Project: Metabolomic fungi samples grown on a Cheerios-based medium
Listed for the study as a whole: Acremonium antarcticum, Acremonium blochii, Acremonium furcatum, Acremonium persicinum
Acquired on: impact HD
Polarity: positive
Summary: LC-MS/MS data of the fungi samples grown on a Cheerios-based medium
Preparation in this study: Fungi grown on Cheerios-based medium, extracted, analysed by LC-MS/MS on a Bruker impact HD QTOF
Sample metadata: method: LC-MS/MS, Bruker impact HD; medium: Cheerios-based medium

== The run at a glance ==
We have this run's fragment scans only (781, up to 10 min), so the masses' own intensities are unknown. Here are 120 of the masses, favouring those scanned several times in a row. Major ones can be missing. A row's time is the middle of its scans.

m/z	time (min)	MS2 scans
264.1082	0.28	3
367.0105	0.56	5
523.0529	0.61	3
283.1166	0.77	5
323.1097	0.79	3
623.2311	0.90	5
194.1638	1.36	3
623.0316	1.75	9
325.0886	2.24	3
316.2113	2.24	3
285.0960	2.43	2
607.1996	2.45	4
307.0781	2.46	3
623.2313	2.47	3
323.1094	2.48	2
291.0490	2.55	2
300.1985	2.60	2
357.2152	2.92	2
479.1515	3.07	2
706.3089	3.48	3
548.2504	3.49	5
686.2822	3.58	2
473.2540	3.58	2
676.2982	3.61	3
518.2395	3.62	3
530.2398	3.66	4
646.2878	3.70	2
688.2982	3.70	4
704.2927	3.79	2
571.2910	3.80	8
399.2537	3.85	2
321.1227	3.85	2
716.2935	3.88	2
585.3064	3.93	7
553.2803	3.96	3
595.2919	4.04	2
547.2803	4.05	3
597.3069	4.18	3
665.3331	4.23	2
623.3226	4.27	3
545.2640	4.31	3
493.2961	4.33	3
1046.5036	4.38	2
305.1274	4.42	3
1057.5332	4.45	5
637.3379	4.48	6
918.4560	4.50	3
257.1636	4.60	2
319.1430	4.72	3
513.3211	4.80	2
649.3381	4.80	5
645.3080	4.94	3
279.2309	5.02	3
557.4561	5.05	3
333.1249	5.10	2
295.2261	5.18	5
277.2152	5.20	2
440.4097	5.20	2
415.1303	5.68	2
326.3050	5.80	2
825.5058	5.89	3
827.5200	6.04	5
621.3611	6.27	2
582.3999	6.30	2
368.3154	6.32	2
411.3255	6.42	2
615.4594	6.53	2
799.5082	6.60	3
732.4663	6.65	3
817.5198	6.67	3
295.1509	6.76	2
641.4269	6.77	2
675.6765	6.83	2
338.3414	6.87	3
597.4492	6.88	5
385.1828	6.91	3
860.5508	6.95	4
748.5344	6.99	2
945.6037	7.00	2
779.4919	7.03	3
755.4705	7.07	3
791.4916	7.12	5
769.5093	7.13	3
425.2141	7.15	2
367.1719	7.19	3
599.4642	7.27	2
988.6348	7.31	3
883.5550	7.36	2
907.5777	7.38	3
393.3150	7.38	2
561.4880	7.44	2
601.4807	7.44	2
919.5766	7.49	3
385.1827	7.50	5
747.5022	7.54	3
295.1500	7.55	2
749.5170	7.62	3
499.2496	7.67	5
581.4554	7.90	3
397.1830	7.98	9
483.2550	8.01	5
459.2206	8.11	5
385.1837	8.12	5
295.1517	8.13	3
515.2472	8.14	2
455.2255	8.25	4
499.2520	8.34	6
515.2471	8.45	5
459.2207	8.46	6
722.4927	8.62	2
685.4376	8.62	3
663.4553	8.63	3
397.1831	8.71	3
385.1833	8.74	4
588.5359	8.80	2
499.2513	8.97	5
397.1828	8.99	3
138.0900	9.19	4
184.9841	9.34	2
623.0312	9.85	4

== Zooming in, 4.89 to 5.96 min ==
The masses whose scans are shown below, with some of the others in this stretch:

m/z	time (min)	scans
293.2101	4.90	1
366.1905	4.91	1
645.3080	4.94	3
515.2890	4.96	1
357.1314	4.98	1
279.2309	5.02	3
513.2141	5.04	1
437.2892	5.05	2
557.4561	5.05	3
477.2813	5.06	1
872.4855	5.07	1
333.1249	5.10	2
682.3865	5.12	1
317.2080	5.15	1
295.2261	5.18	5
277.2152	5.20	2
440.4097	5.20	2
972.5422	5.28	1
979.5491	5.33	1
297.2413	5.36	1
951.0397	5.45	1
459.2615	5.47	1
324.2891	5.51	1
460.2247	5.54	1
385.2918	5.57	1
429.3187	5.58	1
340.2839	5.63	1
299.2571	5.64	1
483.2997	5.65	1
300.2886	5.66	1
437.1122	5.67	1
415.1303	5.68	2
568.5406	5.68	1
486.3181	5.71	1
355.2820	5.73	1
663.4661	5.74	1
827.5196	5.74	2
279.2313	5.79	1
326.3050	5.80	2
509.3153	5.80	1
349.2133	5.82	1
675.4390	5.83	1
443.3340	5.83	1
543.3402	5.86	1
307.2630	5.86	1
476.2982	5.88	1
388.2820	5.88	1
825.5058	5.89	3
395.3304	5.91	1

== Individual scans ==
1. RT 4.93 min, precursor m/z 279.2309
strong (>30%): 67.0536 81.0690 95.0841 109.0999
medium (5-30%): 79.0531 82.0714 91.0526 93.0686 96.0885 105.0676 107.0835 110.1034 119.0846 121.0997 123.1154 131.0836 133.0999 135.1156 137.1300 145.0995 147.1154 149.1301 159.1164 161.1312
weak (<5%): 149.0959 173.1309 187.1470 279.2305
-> C18H30O2, seen as [M+H]+: FA 18:3.
Annotated peaks:
- 67.0536 = C5H7+
- 79.0531 = C6H7+
- 81.0690 = C6H9+
- 91.0526 = C7H7+
- 93.0686 = C7H9+
- 95.0841 = C7H11+
- 109.0999 = C8H13+
- 119.0846 = C9H11+
- 121.0997 = C9H13+
- 123.1154 = C9H15+
- 131.0836 = C10H11+
- 133.0999 = C10H13+
- 135.1156 = C10H15+
- 145.0995 = C11H13+
- 147.1154 = C11H15+
- 161.1312 = C12H17+
- 279.2305 = precursor

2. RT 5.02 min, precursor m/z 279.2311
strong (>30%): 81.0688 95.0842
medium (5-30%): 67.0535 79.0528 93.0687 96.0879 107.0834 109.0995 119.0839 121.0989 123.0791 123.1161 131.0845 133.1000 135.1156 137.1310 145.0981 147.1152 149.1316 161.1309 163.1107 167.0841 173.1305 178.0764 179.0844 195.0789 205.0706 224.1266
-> The ion is C18H31O2+. Estimated probability 1.00.
Annotated peaks:
- 67.0535 = C5H7+
- 79.0528 = C6H7+
- 81.0688 = C6H9+
- 93.0687 = C7H9+
- 95.0842 = C7H11+
- 109.0995 = C8H13+
- 119.0839 = C9H11+
- 123.0791 = C8H11O+
- 123.1161 = C9H15+
- 131.0845 = C10H11+
- 133.1000 = C10H13+
- 135.1156 = C10H15+
- 137.1310 = C10H17+
- 147.1152 = C11H15+
- 149.1316 = C11H17+
- 161.1309 = C12H17+
- 163.1107 = C11H15O+

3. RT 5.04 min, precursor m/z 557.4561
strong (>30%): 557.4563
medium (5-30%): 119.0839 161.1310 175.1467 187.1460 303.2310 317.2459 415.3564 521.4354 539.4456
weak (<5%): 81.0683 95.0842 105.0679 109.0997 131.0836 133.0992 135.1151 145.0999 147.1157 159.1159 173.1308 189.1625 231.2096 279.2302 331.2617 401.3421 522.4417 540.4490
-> Comes out with scan 1, and together they fit one molecule, C18H30O2, as [M+H]+ there and [2M+H]+ here. Going by this scan only: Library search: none. Tentative formulas, best first: C33H65O4S+, score 0.23. Fragments with one fitting formula: 173.1308 C13H17+, 161.1310 C12H17+, 159.1159 C12H15+, 147.1157 C11H15+, 145.0999 C11H13+, 135.1151 C10H15+, 133.0992 C10H13+, 131.0836 C10H11+, 119.0839 C9H11+, 109.0997 C8H13+, 95.0842 C7H11+, 81.0683 C6H9+.

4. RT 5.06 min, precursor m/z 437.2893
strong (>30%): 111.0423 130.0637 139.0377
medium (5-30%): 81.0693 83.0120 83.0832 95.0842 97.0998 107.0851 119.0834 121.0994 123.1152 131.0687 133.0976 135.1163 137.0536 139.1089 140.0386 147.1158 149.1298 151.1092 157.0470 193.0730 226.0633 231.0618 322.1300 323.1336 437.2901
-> Ion C25H41O6+, likely [M+H]+ of C25H40O6; structure open. Estimated probability 0.76.
Annotated peaks:
- 81.0693 = C6H9+
- 83.0120 = C4H3O2+
- 95.0842 = C7H11+
- 97.0998 = C7H13+
- 107.0851 = C8H11+
- 111.0423 = C6H7O2+
- 121.0994 = C9H13+
- 123.1152 = C9H15+
- 135.1163 = C10H15+
- 139.0377 = C7H7O3+
- 147.1158 = C11H15+
- 231.0618 = C13H11O4+
- 437.2901 = precursor

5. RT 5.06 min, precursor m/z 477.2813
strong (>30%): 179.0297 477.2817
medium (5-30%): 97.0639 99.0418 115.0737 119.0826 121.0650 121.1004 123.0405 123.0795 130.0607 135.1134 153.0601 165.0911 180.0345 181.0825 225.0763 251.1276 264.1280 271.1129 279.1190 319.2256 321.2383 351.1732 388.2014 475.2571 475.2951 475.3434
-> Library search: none. No confident formula. Fragments with one fitting formula: 123.0795 C8H11O+, 121.1004 C9H13+, 97.0639 C6H9O+.

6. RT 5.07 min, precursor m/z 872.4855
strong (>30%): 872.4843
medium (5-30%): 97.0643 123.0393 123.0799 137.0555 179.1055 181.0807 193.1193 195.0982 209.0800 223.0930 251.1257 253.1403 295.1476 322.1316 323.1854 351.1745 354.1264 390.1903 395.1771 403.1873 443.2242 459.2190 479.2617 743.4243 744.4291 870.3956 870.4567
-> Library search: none. No confident formula. Fragments with one fitting formula: 123.0799 C8H11O+, 97.0643 C6H9O+.

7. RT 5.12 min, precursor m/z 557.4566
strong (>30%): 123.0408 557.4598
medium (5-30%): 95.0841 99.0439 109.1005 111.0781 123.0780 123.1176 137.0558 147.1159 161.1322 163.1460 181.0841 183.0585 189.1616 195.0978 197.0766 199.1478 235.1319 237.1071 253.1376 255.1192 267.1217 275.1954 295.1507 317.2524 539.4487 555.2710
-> Appears at about the same time as scan 1, and the two masses fit one molecule, C18H30O2, as [M+H]+ there and [2M+H]+ here. From this scan alone: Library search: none. No confident formula. Fragments with one fitting formula: 163.1460 C12H19+, 147.1159 C11H15+, 109.1005 C8H13+, 99.0439 C5H7O2+, 95.0841 C7H11+.

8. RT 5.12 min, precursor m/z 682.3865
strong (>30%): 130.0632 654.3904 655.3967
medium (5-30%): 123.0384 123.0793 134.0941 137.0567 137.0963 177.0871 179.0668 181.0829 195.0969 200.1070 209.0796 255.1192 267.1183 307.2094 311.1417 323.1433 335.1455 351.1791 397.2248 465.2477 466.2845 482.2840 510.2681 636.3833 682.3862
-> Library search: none. No confident formula. Fragments with one fitting formula: 130.0632 C9H8N+, 123.0793 C8H11O+. Often a marker: 130.0632 (indole methylene); isomers are possible.

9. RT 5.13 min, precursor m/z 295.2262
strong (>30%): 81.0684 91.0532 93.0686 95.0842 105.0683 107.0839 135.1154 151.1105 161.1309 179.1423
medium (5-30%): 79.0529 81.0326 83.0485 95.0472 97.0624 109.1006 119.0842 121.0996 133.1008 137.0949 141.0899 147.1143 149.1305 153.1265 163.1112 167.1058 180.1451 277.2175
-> Ion C18H31O3+, likely [M+H]+ of C18H30O3; structure open. Estimated probability 0.82.
Annotated peaks:
- 79.0529 = C6H7+
- 81.0326 = C5H5O+
- 81.0684 = C6H9+
- 83.0485 = C5H7O+
- 91.0532 = C7H7+
- 93.0686 = C7H9+
- 95.0842 = C7H11+
- 105.0683 = C8H9+
- 107.0839 = C8H11+
- 109.1006 = C8H13+
- 119.0842 = C9H11+
- 121.0996 = C9H13+
- 133.1008 = C10H13+
- 135.1154 = C10H15+
- 137.0949 = C9H13O+
- 141.0899 = C8H13O2+
- 149.1305 = C11H17+
- 151.1105 = C10H15O+
- 153.1265 = C10H17O+
- 161.1309 = C12H17+
- 163.1112 = C11H15O+
- 167.1058 = C10H15O2+
- 179.1423 = C12H19O+

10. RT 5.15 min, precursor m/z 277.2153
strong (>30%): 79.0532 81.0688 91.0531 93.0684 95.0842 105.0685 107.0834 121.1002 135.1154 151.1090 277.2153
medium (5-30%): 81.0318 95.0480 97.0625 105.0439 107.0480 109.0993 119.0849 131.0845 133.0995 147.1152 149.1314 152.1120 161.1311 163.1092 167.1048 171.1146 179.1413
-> Appears at about the same time as scan 9, and the two masses fit one molecule, C18H30O3, as [M+H]+ there and [M+H-H2O]+ here. So this ion is probably C18H29O2+.
Annotated peaks:
- 79.0532 = C6H7+
- 81.0318 = C5H5O+
- 81.0688 = C6H9+
- 91.0531 = C7H7+
- 93.0684 = C7H9+
- 95.0480 = C6H7O+
- 95.0842 = C7H11+
- 105.0685 = C8H9+
- 107.0480 = C7H7O+
- 109.0993 = C8H13+
- 119.0849 = C9H11+
- 121.1002 = C9H13+
- 131.0845 = C10H11+
- 133.0995 = C10H13+
- 135.1154 = C10H15+
- 147.1152 = C11H15+
- 149.1314 = C11H17+
- 161.1311 = C12H17+
- 167.1048 = C10H15O2+
- 179.1413 = C12H19O+ (loss of C6H10O)
- 277.2153 = precursor

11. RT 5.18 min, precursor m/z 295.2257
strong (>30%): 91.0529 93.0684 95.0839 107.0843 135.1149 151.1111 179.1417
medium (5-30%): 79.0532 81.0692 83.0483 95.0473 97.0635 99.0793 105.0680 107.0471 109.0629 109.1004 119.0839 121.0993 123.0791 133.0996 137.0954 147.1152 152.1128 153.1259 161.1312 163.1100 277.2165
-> The ion is C18H31O3+. Estimated probability 1.00.
Annotated peaks:
- 79.0532 = C6H7+
- 81.0692 = C6H9+
- 83.0483 = C5H7O+
- 91.0529 = C7H7+
- 93.0684 = C7H9+
- 95.0473 = C6H7O+
- 95.0839 = C7H11+
- 97.0635 = C6H9O+
- 99.0793 = C6H11O+
- 105.0680 = C8H9+
- 107.0843 = C8H11+
- 109.0629 = C7H9O+
- 109.1004 = C8H13+
- 119.0839 = C9H11+
- 121.0993 = C9H13+
- 123.0791 = C8H11O+
- 133.0996 = C10H13+
- 135.1149 = C10H15+
- 137.0954 = C9H13O+
- 147.1152 = C11H15+
- 151.1111 = C10H15O+
- 153.1259 = C10H17O+
- 161.1312 = C12H17+
- 163.1100 = C11H15O+
- 179.1417 = C12H19O+

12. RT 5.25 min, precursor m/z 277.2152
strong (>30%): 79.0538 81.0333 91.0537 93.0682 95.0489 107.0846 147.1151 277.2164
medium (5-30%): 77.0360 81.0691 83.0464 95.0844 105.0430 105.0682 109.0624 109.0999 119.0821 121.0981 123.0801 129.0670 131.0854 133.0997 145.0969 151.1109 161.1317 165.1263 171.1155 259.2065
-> Comes out with scan 9, and the two masses fit one molecule, C18H30O3, as [M+H]+ there and [M+H-H2O]+ here. Without that clue: C18H28O2, [M+H]+: FA 18:4 or an isomer (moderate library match). The chain is known only by its carbons and double bonds.
Annotated peaks:
- 79.0538 = C6H7+
- 81.0333 = C5H5O+
- 81.0691 = C6H9+
- 91.0537 = C7H7+
- 93.0682 = C7H9+
- 95.0489 = C6H7O+
- 95.0844 = C7H11+
- 105.0682 = C8H9+
- 107.0846 = C8H11+
- 109.0999 = C8H13+
- 123.0801 = C8H11O+
- 133.0997 = C10H13+
- 147.1151 = C11H15+
- 151.1109 = C10H15O+
- 161.1317 = C12H17+
- 165.1263 = C11H17O+
- 277.2164 = precursor

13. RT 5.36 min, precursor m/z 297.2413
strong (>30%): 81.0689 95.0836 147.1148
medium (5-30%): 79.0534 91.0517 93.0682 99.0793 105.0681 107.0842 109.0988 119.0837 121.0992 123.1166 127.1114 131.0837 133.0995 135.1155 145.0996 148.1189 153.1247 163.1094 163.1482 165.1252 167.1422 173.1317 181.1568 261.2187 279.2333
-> The ion is C18H33O3+. Estimated probability 1.00.
Annotated peaks:
- 79.0534 = C6H7+
- 81.0689 = C6H9+
- 93.0682 = C7H9+
- 99.0793 = C6H11O+
- 105.0681 = C8H9+
- 107.0842 = C8H11+
- 119.0837 = C9H11+
- 121.0992 = C9H13+
- 123.1166 = C9H15+
- 127.1114 = C8H15O+
- 131.0837 = C10H11+
- 133.0995 = C10H13+
- 135.1155 = C10H15+
- 145.0996 = C11H13+
- 147.1148 = C11H15+
- 163.1094 = C11H15O+
- 165.1252 = C11H17O+
- 167.1422 = C11H19O+
- 181.1568 = C12H21O+
- 261.2187 = C18H29O+ (loss of 2 H2O)

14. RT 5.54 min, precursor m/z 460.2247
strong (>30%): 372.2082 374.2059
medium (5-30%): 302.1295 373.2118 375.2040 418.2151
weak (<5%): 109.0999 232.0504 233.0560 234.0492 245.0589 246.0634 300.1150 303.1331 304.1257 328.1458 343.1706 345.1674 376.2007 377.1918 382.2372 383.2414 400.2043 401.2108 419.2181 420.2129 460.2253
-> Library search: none. Tentative formulas, best first: C24H34N3O4S+, score 0.34.

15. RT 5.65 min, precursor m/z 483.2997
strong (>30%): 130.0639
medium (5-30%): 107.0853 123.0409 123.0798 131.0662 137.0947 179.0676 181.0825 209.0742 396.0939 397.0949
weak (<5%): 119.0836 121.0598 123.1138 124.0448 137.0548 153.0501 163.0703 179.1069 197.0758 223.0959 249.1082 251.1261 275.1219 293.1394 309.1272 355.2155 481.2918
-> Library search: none. No confident formula. Fragments with one fitting formula: 130.0639 C9H8N+, 123.0798 C8H11O+, 107.0853 C8H11+. Often a marker: 130.0639 (indole methylene); isomers are possible.

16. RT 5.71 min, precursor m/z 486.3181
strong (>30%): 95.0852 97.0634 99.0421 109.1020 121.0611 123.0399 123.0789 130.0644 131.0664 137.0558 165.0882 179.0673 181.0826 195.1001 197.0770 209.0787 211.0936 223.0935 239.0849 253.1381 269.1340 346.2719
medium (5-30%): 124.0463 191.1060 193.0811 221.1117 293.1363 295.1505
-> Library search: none. No confident formula. Fragments with one fitting formula: 130.0644 C9H8N+, 95.0852 C7H11+. Often a marker: 130.0644 (indole methylene); isomers are possible.

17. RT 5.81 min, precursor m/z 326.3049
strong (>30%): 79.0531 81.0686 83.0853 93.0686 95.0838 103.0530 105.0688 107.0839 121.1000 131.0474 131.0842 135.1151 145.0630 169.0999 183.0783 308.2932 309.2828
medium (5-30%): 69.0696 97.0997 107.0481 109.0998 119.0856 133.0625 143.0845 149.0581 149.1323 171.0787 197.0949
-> The ion is C20H40NO2+. Estimated probability 0.95.
Annotated peaks:
- 69.0696 = C5H9+
- 79.0531 = C6H7+
- 81.0686 = C6H9+
- 83.0853 = C6H11+
- 93.0686 = C7H9+
- 95.0838 = C7H11+
- 97.0997 = C7H13+
- 103.0530 = C8H7+
- 105.0688 = C8H9+
- 107.0481 = C7H7O+
- 107.0839 = C8H11+
- 109.0998 = C8H13+
- 121.1000 = C9H13+
- 131.0842 = C10H11+
- 135.1151 = C10H15+
- 308.2932 = C20H38NO+ (loss of H2O)

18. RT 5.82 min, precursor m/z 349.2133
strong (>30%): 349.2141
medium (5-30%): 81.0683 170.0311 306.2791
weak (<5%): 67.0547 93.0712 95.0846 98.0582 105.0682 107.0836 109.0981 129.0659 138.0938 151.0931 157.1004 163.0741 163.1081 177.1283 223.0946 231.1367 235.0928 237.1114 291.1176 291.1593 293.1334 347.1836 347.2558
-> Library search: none. No confident formula. Fragments with one fitting formula: 157.1004 C12H13+, 105.0682 C8H9+, 95.0846 C7H11+, 81.0683 C6H9+.

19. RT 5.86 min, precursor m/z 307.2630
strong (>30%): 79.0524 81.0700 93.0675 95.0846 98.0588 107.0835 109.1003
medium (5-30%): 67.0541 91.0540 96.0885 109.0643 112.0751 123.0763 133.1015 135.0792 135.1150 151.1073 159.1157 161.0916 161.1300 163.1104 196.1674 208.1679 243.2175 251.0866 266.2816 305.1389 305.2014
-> Ion C20H35O2+, likely [M+H]+ of C20H34O2; structure open.

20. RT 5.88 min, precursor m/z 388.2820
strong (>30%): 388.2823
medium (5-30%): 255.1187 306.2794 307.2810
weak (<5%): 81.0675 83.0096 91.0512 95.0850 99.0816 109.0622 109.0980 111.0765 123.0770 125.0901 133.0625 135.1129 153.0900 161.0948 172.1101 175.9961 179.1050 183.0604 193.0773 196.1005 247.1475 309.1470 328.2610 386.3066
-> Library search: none. No confident formula. Fragments with one fitting formula: 172.1101 C12H14N+, 95.0850 C7H11+.

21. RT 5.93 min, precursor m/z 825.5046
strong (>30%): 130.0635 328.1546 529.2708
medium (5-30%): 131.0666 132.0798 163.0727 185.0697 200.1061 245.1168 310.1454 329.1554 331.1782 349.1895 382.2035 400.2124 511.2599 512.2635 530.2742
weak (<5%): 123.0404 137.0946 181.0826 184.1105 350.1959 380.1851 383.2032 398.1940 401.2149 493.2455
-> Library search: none. No confident formula. Fragments with one fitting formula: 132.0798 C9H10N+, 130.0635 C9H8N+. Often a marker: 130.0635 (indole methylene); isomers are possible.

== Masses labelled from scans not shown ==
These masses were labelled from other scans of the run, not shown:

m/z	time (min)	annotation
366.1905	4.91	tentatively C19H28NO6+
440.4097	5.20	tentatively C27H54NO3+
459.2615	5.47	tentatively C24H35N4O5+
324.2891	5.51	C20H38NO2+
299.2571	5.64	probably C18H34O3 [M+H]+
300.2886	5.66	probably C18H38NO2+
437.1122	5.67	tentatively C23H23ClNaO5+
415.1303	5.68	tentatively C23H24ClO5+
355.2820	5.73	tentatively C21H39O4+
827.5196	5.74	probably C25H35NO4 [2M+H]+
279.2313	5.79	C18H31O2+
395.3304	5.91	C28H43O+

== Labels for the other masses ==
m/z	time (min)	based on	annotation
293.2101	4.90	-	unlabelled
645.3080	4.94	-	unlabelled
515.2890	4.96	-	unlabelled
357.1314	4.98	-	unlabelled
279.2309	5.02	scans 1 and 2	putatively FA 18:3, C18H30O2 [M+H]+
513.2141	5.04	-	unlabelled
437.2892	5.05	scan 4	probably C25H40O6 [M+H]+
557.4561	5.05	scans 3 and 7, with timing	probably [2M+H]+ of the molecule that gives 279.2309 (putatively FA 18:3)
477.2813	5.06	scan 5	unlabelled
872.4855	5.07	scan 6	unlabelled
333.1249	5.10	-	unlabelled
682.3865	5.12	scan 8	unlabelled
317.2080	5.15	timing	probably [M+Na]+ of the molecule that gives 295.2261 (C18H30O3)
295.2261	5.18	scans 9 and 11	probably C18H30O3 [M+H]+
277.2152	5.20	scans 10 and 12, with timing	tentatively FA 18:4 or an isomer, C18H28O2 [M+H]+, though it may just be [M+H-H2O]+ of the molecule that gives 295.2261 (C18H30O3)
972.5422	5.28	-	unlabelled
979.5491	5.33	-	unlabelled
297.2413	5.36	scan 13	C18H33O3+
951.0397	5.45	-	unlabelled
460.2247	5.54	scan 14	unlabelled
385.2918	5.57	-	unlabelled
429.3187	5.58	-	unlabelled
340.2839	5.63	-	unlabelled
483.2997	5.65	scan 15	unlabelled
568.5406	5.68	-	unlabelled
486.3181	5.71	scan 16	unlabelled
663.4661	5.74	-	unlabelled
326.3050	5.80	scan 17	C20H40NO2+
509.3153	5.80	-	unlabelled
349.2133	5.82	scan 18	unlabelled
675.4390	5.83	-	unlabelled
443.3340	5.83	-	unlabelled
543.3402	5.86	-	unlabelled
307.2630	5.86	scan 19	probably C20H34O2 [M+H]+
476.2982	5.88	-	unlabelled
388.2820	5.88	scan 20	unlabelled
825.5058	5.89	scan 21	unlabelled

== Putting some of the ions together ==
- At 5.02 min, 2 masses probably come from one molecule, putatively FA 18:3 (C18H30O2): 279.2309 [M+H]+ and 557.4561 [2M+H]+.
- At 5.18 min, 2 masses probably come from one molecule, C18H30O3: 295.2261 [M+H]+ and 317.2080 [M+Na]+.